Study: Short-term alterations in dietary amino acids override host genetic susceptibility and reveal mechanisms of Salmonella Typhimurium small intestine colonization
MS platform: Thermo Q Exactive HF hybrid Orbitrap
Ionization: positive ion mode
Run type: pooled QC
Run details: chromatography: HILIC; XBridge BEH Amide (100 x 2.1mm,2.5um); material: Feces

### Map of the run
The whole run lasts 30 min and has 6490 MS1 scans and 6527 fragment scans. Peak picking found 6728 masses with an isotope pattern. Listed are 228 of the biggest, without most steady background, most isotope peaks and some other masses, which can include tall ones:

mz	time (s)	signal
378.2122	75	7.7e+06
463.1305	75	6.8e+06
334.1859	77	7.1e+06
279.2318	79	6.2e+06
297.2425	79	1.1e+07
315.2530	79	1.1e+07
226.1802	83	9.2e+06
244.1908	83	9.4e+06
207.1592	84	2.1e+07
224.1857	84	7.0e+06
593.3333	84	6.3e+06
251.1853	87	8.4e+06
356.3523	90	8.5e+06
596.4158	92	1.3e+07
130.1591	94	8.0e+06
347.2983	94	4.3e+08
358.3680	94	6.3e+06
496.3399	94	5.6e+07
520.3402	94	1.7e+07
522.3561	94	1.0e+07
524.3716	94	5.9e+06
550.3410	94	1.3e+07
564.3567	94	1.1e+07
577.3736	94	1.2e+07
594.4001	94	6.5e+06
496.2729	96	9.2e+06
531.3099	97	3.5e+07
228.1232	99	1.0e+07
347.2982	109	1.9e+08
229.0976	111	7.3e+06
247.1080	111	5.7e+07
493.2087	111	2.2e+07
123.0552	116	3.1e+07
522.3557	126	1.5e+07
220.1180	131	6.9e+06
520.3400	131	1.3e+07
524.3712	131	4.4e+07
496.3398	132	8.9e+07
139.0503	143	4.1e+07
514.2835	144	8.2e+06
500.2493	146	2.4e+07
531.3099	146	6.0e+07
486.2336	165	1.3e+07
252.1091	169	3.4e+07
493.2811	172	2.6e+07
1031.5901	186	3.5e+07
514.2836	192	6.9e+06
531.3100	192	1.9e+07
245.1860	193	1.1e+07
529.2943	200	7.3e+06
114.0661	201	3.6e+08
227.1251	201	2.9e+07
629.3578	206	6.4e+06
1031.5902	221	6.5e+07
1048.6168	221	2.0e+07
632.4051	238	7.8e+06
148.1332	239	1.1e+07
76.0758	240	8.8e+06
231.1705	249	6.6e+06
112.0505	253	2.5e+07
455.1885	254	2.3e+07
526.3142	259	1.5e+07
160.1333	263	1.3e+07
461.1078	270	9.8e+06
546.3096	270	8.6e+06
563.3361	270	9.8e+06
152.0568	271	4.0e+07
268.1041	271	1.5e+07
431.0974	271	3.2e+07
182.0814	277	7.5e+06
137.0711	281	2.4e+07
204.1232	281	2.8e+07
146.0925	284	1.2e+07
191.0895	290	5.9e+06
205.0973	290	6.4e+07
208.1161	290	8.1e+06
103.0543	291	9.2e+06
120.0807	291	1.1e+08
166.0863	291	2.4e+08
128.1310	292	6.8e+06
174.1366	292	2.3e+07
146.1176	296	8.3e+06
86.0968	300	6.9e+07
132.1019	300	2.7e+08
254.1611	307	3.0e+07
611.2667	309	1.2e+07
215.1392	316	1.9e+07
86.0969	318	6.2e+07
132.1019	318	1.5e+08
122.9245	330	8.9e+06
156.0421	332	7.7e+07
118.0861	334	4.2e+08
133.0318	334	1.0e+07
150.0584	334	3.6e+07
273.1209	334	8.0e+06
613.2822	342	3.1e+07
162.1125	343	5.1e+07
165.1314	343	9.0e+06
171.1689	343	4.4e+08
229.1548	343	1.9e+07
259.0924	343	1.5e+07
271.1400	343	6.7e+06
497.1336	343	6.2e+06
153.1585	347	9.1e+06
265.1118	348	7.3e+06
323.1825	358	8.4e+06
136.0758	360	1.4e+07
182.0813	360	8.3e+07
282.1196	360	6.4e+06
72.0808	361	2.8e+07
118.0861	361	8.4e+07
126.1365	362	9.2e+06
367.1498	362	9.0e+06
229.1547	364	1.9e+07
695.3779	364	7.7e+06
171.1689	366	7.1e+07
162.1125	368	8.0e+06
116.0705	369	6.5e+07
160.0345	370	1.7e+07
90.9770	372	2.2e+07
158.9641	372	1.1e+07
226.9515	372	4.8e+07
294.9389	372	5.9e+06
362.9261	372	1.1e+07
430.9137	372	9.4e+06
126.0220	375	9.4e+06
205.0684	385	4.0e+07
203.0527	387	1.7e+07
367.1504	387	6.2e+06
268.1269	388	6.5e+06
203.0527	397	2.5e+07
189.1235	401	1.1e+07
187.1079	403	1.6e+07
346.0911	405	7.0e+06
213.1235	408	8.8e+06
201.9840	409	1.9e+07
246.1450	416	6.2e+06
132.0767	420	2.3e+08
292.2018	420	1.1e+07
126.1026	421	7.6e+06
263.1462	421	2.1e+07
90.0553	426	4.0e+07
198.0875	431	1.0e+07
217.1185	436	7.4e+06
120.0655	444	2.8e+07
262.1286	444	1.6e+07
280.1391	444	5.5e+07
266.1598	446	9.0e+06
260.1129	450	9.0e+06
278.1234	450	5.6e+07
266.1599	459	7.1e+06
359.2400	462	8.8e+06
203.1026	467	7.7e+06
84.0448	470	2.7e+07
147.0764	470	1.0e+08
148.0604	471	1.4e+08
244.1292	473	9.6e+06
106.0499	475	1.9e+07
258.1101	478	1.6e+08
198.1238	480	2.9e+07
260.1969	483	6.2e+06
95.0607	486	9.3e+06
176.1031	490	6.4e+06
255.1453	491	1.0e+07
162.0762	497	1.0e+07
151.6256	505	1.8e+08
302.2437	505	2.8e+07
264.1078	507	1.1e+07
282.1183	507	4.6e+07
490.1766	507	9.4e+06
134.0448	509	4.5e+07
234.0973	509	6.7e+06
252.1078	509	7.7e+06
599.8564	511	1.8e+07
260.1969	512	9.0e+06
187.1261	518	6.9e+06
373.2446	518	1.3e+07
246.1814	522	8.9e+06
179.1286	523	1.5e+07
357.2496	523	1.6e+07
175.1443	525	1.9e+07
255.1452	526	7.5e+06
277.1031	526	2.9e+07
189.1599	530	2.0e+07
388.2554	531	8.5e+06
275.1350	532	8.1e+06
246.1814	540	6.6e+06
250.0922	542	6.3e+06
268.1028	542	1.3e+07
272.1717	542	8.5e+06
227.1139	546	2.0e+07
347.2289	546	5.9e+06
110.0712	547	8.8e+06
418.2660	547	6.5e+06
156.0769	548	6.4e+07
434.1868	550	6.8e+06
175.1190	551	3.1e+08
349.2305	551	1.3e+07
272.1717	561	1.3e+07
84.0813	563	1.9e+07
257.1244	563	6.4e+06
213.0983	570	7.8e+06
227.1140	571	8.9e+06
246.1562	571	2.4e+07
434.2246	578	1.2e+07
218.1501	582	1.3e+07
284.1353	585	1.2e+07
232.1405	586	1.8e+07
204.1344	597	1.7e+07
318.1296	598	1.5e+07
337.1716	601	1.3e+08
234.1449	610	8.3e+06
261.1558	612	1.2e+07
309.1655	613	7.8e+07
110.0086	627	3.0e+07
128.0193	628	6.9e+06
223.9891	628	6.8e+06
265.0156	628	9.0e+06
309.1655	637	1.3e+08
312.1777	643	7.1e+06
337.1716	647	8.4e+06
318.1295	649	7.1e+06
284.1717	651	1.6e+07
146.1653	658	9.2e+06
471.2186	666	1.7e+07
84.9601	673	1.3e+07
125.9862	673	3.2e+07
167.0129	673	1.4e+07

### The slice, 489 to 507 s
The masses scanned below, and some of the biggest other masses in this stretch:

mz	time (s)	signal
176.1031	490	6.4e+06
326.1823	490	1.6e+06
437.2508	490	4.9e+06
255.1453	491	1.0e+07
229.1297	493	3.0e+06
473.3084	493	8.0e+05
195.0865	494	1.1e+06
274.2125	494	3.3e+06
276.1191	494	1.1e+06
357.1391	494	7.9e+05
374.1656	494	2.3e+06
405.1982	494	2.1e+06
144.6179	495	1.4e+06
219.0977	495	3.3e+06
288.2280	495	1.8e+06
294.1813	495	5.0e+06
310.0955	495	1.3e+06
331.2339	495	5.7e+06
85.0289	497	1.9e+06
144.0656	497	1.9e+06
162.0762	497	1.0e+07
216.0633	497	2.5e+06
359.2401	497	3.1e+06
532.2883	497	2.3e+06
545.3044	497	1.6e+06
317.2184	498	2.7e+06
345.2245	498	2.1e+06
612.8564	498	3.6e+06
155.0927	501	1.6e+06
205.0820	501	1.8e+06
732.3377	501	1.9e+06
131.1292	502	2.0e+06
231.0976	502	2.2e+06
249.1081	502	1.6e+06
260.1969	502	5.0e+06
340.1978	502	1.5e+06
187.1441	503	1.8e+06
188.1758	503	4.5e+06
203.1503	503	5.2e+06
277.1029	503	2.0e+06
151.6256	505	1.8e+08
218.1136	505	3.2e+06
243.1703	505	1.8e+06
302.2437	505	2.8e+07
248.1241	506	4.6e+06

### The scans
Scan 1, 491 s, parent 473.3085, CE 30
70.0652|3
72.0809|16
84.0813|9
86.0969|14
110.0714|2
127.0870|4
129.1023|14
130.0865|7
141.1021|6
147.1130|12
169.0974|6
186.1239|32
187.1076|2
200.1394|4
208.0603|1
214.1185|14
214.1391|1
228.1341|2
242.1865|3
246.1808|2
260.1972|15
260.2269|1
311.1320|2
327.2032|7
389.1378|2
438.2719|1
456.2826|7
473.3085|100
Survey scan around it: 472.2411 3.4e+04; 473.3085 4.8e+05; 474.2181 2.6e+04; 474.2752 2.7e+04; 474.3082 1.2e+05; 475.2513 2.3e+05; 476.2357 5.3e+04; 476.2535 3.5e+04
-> C21H41N6O6+; most likely C21H40N6O6 as [M+H]+. No structure assigned. Confidence 0.99.
Candidates for C21H40N6O6 [M+H]+, with the chance of each:
  CC(C)CC(NC(=O)C(NC(=O)C(N)CC(N)=O)C(C)C)C(=O)NC(CCCCN)C(=O)O (in silico), p=0.09
  CCC(C)C(NC(=O)C(NC(=O)C(N)CC(N)=O)C(C)C)C(=O)NC(CCCCN)C(=O)O (in silico), p=0.04
  not listed, p=0.87
Peak assignments:
  70.0652: C4H8N+
  72.0809: C4H10N+
  84.0813: C5H10N+
  86.0969: C5H12N+
  110.0714: C5H8N3+
  127.0870: C6H11N2O+
  129.1023: C6H13N2O+
  130.0865: C6H12NO2+
  141.1021: C7H13N2O+
  147.1130: C6H15N2O2+
  169.0974: C8H13N2O2+
  186.1239: C8H16N3O2+
  187.1076: C8H15N2O3+
  200.1394: C9H18N3O2+
  208.0603: C10H10NO4+
  214.1185: C9H16N3O3+
  228.1341: C10H18N3O3+
  242.1865: C12H24N3O2+
  246.1808: C11H24N3O3+
  260.1972: C12H26N3O3+
  327.2032: C15H27N4O4+
  438.2719: C21H36N5O5+ (loss of H2O + NH3)
  456.2826: C21H38N5O6+ (loss of NH3)
  473.3085: precursor

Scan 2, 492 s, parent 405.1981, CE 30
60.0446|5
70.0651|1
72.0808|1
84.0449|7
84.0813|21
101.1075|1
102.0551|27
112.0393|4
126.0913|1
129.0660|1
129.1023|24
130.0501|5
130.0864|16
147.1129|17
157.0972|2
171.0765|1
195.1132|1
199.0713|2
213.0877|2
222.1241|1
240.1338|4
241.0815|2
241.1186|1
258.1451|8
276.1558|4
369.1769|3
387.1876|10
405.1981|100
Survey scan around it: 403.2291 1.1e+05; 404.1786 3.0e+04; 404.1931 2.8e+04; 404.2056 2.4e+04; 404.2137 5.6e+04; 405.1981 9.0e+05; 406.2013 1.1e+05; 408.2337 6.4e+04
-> C16H29N4O8+; most likely C16H28N4O8 as [M+H]+. No structure assigned. Confidence 1.00. Class: Polypeptides.
Peak assignments:
  60.0446: C2H6NO+
  84.0449: C4H6NO+
  84.0813: C5H10N+
  101.1075: C5H13N2+
  102.0551: C4H8NO2+
  112.0393: C5H6NO2+
  129.1023: C6H13N2O+
  130.0501: C5H8NO3+
  130.0864: C6H12NO2+
  147.1129: C6H15N2O2+
  157.0972: C7H13N2O2+
  199.0713: C8H11N2O4+
  213.0877: C9H13N2O4+
  222.1241: C11H16N3O2+
  240.1338: C11H18N3O3+
  241.0815: C10H13N2O5+
  258.1451: C11H20N3O4+
  276.1558: C11H22N3O5+
  369.1769: C16H25N4O6+ (loss of 2 H2O)
  387.1876: C16H27N4O7+ (loss of H2O)
  405.1981: precursor

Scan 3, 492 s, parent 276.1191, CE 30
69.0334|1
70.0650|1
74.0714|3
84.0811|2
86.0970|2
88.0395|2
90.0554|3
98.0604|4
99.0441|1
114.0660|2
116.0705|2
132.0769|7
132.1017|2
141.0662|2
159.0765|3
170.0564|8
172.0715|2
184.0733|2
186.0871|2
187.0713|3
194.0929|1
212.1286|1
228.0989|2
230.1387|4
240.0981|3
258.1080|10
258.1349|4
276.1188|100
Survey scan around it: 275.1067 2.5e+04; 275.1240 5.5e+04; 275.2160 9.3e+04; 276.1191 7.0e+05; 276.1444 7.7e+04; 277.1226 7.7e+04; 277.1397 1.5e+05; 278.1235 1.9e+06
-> Ion formula probably C10H18N3O6+. Confidence 0.80.
Peak assignments:
  69.0334: C4H5O+
  70.0650: C4H8N+
  84.0811: C5H10N+
  86.0970: C5H12N+
  88.0395: C3H6NO2+
  90.0554: C3H8NO2+
  98.0604: C5H8NO+
  99.0441: C5H7O2+
  114.0660: C4H8N3O+
  116.0705: C5H10NO2+
  132.0769: C4H10N3O2+
  132.1017: C6H14NO2+
  141.0662: C6H9N2O2+
  159.0765: C6H11N2O3+
  170.0564: C6H8N3O3+
  172.0715: C6H10N3O3+
  186.0871: C7H12N3O3+ (loss of C3H6O3)
  187.0713: C7H11N2O4+ (loss of C3H7NO2)
  194.0929: C9H12N3O2+
  228.0989: C9H14N3O4+ (loss of CH4O2)
  240.0981: C10H14N3O4+ (loss of 2 H2O)
  258.1080: C10H16N3O5+ (loss of H2O)
  276.1188: precursor

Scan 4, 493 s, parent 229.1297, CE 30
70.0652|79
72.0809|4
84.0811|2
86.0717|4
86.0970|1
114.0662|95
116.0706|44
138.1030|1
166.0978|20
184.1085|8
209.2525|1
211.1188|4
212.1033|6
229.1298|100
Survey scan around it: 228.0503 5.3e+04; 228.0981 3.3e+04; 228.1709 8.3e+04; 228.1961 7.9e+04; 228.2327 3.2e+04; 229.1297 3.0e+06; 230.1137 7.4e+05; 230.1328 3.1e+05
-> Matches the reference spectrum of N(delta)-(5-Methyl-4-oxo-2-imidazolin-2-yl)ornithine. Formula C9H16N4O3, ion [M+H]+, structure CC1N=C(NCCCC(N)C(=O)O)NC1=O. The spectrum does not separate it from Cc1[nH]c(NCCCC(N)C(=O)O)nc1O.
Peak assignments:
  70.0652: C4H8N+
  86.0717: C3H8N3+
  114.0662: C4H8N3O+
  116.0706: C5H10NO2+
  166.0978: C8H12N3O+ (loss of CH5NO2)
  184.1085: C8H14N3O2+ (loss of CH3NO)
  211.1188: C9H15N4O2+ (loss of H2O)
  212.1033: C9H14N3O3+ (loss of NH3)
  229.1298: precursor

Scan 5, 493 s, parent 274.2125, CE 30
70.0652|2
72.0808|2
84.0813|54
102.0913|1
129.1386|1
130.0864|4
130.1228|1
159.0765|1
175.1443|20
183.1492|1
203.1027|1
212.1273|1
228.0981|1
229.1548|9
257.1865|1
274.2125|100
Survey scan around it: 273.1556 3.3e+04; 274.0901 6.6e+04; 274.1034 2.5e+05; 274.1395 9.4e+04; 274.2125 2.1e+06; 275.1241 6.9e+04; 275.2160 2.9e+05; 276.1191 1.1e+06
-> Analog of Lysylvaline (CC(C)C(NC(=O)C(N)CCCCN)C(=O)O); mass difference +28.0313, +C2H4. That gives C13H27N3O3 ([M+H]+). The formula is firmer than the structure.
Peak assignments:
  70.0652: C4H8N+
  72.0808: C4H10N+
  84.0813: C5H10N+
  102.0913: C5H12NO+
  129.1386: C7H17N2+
  130.0864: C6H12NO2+
  130.1228: C7H16NO+
  175.1443: C8H19N2O2+ (loss of C5H9NO)
  183.1492: C10H19N2O+ (loss of C3H9NO2)
  229.1548: C11H21N2O3+ (loss of C2H7N)
  257.1865: C13H25N2O3+ (loss of NH3)
  274.2125: precursor

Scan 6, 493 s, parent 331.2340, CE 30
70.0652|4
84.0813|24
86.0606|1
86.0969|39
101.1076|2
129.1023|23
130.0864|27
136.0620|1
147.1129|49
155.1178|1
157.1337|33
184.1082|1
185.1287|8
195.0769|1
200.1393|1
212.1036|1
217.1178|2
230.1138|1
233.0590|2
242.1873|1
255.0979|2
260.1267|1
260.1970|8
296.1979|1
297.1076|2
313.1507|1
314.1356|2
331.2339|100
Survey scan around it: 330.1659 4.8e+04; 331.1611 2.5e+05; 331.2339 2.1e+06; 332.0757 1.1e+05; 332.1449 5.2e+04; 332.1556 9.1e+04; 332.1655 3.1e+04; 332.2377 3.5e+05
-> [M+H]+ of C15H30N4O4; a weak lead is alanylisoleucyllysine, CCC(C)C(NC(=O)C(C)N)C(=O)NC(CCCCN)C(=O)O or something close to it. Confidence 0.51.
Candidates for C15H30N4O4 [M+H]+, with the chance of each:
  alanylisoleucyllysine, CCC(C)C(NC(=O)C(C)N)C(=O)NC(CCCCN)C(=O)O, p=0.08
  alanylleucyllysine, CC(C)CC(NC(=O)C(C)N)C(=O)NC(CCCCN)C(=O)O, p=0.06
  not listed, p=0.86
Peak assignments:
  70.0652: C4H8N+
  84.0813: C5H10N+
  86.0969: C5H12N+
  129.1023: C6H13N2O+
  130.0864: C6H12NO2+
  147.1129: C6H15N2O2+
  157.1337: C8H17N2O+
  185.1287: C9H17N2O2+
  217.1178: C9H17N2O4+
  260.1970: C12H26N3O3+ (loss of C3H5NO)
  331.2339: precursor

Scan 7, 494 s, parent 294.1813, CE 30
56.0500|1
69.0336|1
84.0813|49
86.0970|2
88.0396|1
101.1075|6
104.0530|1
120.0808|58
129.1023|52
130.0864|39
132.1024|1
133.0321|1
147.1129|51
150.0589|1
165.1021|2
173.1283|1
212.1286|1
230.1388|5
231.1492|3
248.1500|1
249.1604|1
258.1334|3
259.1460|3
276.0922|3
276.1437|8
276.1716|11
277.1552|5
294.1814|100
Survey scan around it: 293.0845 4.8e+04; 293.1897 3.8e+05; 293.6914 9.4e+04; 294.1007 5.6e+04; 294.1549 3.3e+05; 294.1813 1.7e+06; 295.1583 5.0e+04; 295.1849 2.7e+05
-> Likely phenylalanyllysine, NCCCCC(NC(=O)C(N)Cc1ccccc1)C(=O)O or a close isomer (C15H23N3O3, [M+H]+). Confidence 0.73.
Peak assignments:
  84.0813: C5H10N+
  101.1075: C5H13N2+
  120.0808: C8H10N+
  129.1023: C6H13N2O+
  130.0864: C6H12NO2+
  147.1129: C6H15N2O2+
  231.1492: C14H19N2O+ (loss of CH5NO2)
  276.1716: C15H22N3O2+ (loss of H2O)
  277.1552: C15H21N2O3+ (loss of NH3)
  294.1814: precursor

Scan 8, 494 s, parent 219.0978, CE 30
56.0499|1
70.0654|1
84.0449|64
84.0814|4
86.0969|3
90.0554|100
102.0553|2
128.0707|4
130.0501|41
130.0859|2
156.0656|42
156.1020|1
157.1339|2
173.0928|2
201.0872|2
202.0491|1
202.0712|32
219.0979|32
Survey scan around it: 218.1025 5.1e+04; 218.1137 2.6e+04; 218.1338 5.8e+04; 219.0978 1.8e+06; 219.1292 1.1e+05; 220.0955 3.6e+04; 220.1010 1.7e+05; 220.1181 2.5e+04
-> Likely gamma-glutamyl-beta-alanine, NC(CCC(=O)NCCC(=O)O)C(=O)O (C8H14N2O5, [M+H]+). Confidence 0.77. Class: Carboxylic acids and derivatives.
Candidates for C8H14N2O5 [M+H]+, with the chance of each:
  gamma-glutamyl-beta-alanine, NC(CCC(=O)NCCC(=O)O)C(=O)O, p=0.77
  CC(NC(=O)CCC(N)C(=O)O)C(=O)O, p=0.04
  not listed, p=0.19
Peak assignments:
  84.0449: C4H6NO+
  90.0554: C3H8NO2+
  128.0707: C6H10NO2+ (loss of C2H5NO3)
  130.0501: C5H8NO3+ (loss of C3H7NO2)
  156.0656: C7H10NO3+ (loss of CH5NO2)
  202.0712: C8H12NO5+ (loss of NH3)
  219.0979: precursor

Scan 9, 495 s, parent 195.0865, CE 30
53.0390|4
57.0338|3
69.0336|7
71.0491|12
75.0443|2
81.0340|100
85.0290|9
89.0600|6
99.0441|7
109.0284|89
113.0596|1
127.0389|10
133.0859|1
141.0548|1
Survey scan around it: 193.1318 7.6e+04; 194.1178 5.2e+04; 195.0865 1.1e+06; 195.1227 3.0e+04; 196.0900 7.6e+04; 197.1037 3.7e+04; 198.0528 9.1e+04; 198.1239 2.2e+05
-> Level 3: C7H14O6 | [M+H]+ | Quebrachitol or isomer | C1(O)C(O)C(O)C(O)C(O)C1OC.
Peak assignments:
  53.0390: C4H5+
  69.0336: C4H5O+
  71.0491: C4H7O+
  81.0340: C5H5O+
  85.0290: C4H5O2+
  99.0441: C5H7O2+
  109.0284: C6H5O2+
  127.0389: C6H7O3+

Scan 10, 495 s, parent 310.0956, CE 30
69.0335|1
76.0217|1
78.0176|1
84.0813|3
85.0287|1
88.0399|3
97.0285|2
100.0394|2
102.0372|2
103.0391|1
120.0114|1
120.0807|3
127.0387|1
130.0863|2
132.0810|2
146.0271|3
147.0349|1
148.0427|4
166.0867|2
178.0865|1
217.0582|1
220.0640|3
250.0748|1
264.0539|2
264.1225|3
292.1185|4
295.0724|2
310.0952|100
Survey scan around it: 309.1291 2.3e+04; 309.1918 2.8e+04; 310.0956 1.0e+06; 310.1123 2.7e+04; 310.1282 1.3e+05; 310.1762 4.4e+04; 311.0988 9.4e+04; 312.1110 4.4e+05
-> Precursor loses C2H6O to 264.0539, C2H4O2 to 250.0748, C6H10O5 to 148.0427. Small ions: 166.0867 C9H12NO2+, 132.0810 C9H10N+, 130.0863 C6H12NO2+, 127.0387 C6H7O3+, 120.0807 C8H10N+, 103.0391 C4H7O3+, 100.0394 C4H6NO2+, 97.0285 C5H5O2+, 85.0287 C4H5O2+, 84.0813 C5H10N+, 69.0335 C4H5O+.

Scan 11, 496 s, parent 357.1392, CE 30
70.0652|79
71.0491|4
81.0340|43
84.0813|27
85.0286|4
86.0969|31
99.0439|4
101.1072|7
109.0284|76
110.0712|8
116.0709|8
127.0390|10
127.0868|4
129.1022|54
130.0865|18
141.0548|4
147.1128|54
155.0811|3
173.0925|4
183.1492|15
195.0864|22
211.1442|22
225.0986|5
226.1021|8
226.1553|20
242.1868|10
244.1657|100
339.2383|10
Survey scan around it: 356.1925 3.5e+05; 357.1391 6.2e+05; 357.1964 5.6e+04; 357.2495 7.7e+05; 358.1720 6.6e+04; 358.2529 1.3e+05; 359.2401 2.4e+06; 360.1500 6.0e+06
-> Small ions: 147.1128 C6H15N2O2+, 130.0865 C6H12NO2+, 129.1022 C6H13N2O+, 127.0390 C6H7O3+, 116.0709 C5H10NO2+, 110.0712 C5H8N3+, 109.0284 C6H5O2+, 101.1072 C5H13N2+, 86.0969 C5H12N+, 84.0813 C5H10N+, 81.0340 C5H5O+, 70.0652 C4H8N+. The spectrum may be mixed.

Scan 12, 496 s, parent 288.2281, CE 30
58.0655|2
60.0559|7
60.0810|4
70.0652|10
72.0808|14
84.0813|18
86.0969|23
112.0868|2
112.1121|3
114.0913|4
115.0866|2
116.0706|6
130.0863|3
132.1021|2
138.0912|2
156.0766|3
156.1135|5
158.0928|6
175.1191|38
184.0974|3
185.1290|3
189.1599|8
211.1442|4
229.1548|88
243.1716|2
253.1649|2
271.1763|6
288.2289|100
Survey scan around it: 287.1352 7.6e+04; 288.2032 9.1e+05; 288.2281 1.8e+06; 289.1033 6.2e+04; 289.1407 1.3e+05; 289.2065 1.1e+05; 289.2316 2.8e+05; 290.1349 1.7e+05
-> Precursor loses C3H9N to 229.1548. Small ions: 158.0928 C6H12N3O2+, 156.1135 C7H14N3O+, 116.0706 C5H10NO2+, 86.0969 C5H12N+, 84.0813 C5H10N+, 72.0808 C4H10N+, 70.0652 C4H8N+.

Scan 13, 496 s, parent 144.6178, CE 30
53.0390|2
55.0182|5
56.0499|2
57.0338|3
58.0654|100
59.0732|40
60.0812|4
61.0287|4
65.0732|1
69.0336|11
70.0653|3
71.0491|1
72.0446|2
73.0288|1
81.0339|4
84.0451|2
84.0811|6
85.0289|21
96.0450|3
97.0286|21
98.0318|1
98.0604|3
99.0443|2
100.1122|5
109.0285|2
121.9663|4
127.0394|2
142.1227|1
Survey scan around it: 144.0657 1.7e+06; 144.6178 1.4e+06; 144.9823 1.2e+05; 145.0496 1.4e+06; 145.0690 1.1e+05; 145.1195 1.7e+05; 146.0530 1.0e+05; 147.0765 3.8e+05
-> Not annotated. The spectrum may be mixed.

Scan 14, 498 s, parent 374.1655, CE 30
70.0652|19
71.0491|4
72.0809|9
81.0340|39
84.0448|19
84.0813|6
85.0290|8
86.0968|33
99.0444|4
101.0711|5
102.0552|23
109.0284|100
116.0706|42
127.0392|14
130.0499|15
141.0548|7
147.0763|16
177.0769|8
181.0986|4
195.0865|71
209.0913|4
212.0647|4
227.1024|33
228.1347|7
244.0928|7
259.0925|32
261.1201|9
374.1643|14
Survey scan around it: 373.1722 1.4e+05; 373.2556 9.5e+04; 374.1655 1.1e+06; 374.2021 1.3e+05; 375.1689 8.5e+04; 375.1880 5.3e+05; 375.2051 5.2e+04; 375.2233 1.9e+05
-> The ion is C13H28NO11+. Confidence 0.99.
Peak assignments:
  71.0491: C4H7O+
  81.0340: C5H5O+
  85.0290: C4H5O2+
  99.0444: C5H7O2+
  109.0284: C6H5O2+
  127.0392: C6H7O3+
  141.0548: C7H9O3+
  195.0865: C7H15O6+
  374.1643: precursor

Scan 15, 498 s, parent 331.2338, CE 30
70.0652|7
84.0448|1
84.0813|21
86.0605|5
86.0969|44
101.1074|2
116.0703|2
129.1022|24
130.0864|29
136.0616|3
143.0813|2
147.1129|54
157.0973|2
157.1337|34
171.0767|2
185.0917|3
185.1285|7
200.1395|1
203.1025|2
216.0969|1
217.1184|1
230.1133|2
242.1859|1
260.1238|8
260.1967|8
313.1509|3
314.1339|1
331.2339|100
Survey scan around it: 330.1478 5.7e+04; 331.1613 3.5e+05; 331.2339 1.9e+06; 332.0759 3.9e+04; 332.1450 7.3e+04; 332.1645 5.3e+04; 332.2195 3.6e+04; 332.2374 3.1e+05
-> [M+H]+ of C15H30N4O4; a weak lead is alanylisoleucyllysine, CCC(C)C(NC(=O)C(C)N)C(=O)NC(CCCCN)C(=O)O or something close to it. Confidence 0.51.
Candidates for C15H30N4O4 [M+H]+, with the chance of each:
  alanylisoleucyllysine, CCC(C)C(NC(=O)C(C)N)C(=O)NC(CCCCN)C(=O)O, p=0.08
  alanylleucyllysine, CC(C)CC(NC(=O)C(C)N)C(=O)NC(CCCCN)C(=O)O, p=0.06
  not listed, p=0.86
Peak assignments:
  70.0652: C4H8N+
  84.0813: C5H10N+
  86.0605: C4H8NO+
  86.0969: C5H12N+
  129.1022: C6H13N2O+
  130.0864: C6H12NO2+
  147.1129: C6H15N2O2+
  157.1337: C8H17N2O+
  185.0917: C8H13N2O3+
  185.1285: C9H17N2O2+
  203.1025: C8H15N2O4+
  260.1967: C12H26N3O3+ (loss of C3H5NO)
  331.2339: precursor

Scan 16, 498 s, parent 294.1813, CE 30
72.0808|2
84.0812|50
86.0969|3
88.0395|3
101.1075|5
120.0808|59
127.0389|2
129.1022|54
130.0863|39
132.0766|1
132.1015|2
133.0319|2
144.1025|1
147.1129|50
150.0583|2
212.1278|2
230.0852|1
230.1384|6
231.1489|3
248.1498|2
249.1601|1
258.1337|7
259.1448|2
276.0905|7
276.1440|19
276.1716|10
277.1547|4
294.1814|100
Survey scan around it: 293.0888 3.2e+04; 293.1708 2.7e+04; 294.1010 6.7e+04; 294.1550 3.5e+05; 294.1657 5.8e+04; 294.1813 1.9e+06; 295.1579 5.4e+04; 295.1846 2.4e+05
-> Likely phenylalanyllysine, NCCCCC(NC(=O)C(N)Cc1ccccc1)C(=O)O or a close isomer (C15H23N3O3, [M+H]+). Confidence 0.72.
Peak assignments:
  84.0812: C5H10N+
  86.0969: C5H12N+
  88.0395: C3H6NO2+
  101.1075: C5H13N2+
  120.0808: C8H10N+
  129.1022: C6H13N2O+
  130.0863: C6H12NO2+
  147.1129: C6H15N2O2+
  231.1489: C14H19N2O+ (loss of CH5NO2)
  276.1716: C15H22N3O2+ (loss of H2O)
  277.1547: C15H21N2O3+ (loss of NH3)
  294.1814: precursor

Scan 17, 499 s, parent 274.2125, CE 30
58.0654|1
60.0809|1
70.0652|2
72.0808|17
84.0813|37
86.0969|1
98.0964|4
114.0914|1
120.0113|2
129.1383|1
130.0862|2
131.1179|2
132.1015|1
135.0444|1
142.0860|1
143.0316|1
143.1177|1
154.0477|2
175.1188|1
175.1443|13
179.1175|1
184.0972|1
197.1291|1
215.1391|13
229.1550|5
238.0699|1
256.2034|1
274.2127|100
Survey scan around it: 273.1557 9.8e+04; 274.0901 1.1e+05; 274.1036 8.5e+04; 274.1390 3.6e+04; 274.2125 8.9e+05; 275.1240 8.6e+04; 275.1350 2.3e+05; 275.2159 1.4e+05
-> Ion formula probably C13H28N3O3+. Confidence 0.70.
Peak assignments:
  70.0652: C4H8N+
  72.0808: C4H10N+
  84.0813: C5H10N+
  98.0964: C6H12N+
  130.0862: C6H12NO2+
  131.1179: C6H15N2O+
  175.1443: C8H19N2O2+ (loss of C5H9NO)
  215.1391: C10H19N2O3+ (loss of C3H9N)
  229.1550: C11H21N2O3+ (loss of C2H7N)
  274.2127: precursor

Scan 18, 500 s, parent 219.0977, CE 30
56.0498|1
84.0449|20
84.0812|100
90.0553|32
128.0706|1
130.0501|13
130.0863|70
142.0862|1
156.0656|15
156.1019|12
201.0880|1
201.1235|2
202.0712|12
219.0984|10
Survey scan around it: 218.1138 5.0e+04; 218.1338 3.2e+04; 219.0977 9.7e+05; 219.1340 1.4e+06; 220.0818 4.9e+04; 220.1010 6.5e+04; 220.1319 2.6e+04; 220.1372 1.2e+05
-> C8H15N2O5+; most likely C8H14N2O5 as [M+H]+. No structure assigned. Confidence 0.97. Class: Carboxylic acids and derivatives.
Candidates for C8H14N2O5 [M+H]+, with the chance of each:
  CC(NC(=O)CCC(N)C(=O)O)C(=O)O, p=0.14
  not listed, p=0.86
Peak assignments:
  84.0449: C4H6NO+
  84.0812: C5H10N+
  90.0553: C3H8NO2+
  130.0501: C5H8NO3+ (loss of C3H7NO2)
  130.0863: C6H12NO2+ (loss of C2H3NO3)
  156.0656: C7H10NO3+ (loss of CH5NO2)
  202.0712: C8H12NO5+ (loss of NH3)
  219.0984: precursor

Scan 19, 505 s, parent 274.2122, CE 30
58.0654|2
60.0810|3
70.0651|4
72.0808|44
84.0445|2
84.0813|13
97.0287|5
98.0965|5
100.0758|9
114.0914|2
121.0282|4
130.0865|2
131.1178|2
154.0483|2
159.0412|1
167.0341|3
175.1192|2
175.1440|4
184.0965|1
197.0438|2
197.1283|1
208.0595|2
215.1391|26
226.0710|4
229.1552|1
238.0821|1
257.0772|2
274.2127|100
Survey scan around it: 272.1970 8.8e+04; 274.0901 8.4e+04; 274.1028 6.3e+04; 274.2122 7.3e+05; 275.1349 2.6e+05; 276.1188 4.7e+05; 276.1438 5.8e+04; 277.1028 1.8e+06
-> Ion formula probably C13H28N3O3+. Confidence 0.70.
Peak assignments:
  60.0810: C3H10N+
  70.0651: C4H8N+
  72.0808: C4H10N+
  84.0813: C5H10N+
  97.0287: C5H5O2+
  98.0965: C6H12N+
  100.0758: C5H10NO+
  114.0914: C6H12NO+
  121.0282: C7H5O2+
  130.0865: C6H12NO2+
  131.1178: C6H15N2O+
  175.1440: C8H19N2O2+ (loss of C5H9NO)
  215.1391: C10H19N2O3+ (loss of C3H9N)
  274.2127: precursor

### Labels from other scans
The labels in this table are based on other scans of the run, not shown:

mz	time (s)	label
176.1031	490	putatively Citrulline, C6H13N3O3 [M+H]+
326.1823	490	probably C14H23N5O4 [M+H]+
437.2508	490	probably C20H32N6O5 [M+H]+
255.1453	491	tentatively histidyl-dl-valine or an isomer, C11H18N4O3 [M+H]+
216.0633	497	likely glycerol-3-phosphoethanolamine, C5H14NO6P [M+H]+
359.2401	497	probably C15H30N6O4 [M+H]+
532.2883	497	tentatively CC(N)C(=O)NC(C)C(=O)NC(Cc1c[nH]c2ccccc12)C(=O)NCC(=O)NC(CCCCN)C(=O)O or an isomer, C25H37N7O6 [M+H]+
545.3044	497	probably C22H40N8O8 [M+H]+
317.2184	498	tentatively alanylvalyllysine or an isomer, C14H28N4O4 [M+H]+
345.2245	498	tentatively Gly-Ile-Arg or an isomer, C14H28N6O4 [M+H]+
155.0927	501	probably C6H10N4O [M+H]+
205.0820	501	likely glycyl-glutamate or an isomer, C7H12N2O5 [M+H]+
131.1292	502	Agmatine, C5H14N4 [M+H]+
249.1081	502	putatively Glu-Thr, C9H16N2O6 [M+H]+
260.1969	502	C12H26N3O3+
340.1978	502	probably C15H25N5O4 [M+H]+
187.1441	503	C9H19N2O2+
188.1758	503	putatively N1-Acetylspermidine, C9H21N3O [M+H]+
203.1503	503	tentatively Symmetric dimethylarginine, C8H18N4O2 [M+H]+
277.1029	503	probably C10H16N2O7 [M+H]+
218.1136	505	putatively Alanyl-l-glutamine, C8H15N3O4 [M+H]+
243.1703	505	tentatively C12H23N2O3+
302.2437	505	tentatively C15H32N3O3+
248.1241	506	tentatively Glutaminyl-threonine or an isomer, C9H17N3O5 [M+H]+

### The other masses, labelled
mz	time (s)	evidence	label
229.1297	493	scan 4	putatively N(delta)-(5-Methyl-4-oxo-2-imidazolin-2-yl)ornithine or an isomer, C9H16N4O3 [M+H]+
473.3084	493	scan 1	probably C21H40N6O6 [M+H]+
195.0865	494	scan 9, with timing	tentatively Quebrachitol or an isomer, C7H14O6 [M+H]+, though it may just be an in-source fragment of the molecule that gives 374.1656 (C13H28NO11+)
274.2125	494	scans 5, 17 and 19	probably C13H27N3O3 [M+H]+
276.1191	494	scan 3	tentatively C10H18N3O6+
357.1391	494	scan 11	not assigned
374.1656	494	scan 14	C13H28NO11+
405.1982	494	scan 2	probably C16H28N4O8 [M+H]+
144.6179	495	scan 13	not assigned
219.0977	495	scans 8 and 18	likely gamma-glutamyl-beta-alanine, C8H14N2O5 [M+H]+
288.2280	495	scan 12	not assigned
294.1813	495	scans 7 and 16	likely phenylalanyllysine or an isomer, C15H23N3O3 [M+H]+
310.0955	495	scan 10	not assigned
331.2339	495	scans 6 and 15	tentatively alanylisoleucyllysine or an isomer, C15H30N4O4 [M+H]+
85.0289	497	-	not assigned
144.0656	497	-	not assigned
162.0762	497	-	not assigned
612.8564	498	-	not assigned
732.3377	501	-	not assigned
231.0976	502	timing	probably [M+H-H2O]+ of the molecule that gives 249.1081 (putatively Glu-Thr)
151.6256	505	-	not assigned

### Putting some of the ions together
- At 502 s, 2 masses probably come from one molecule, putatively Glu-Thr (C9H16N2O6): 249.1081 [M+H]+ and 231.0976 [M+H-H2O]+.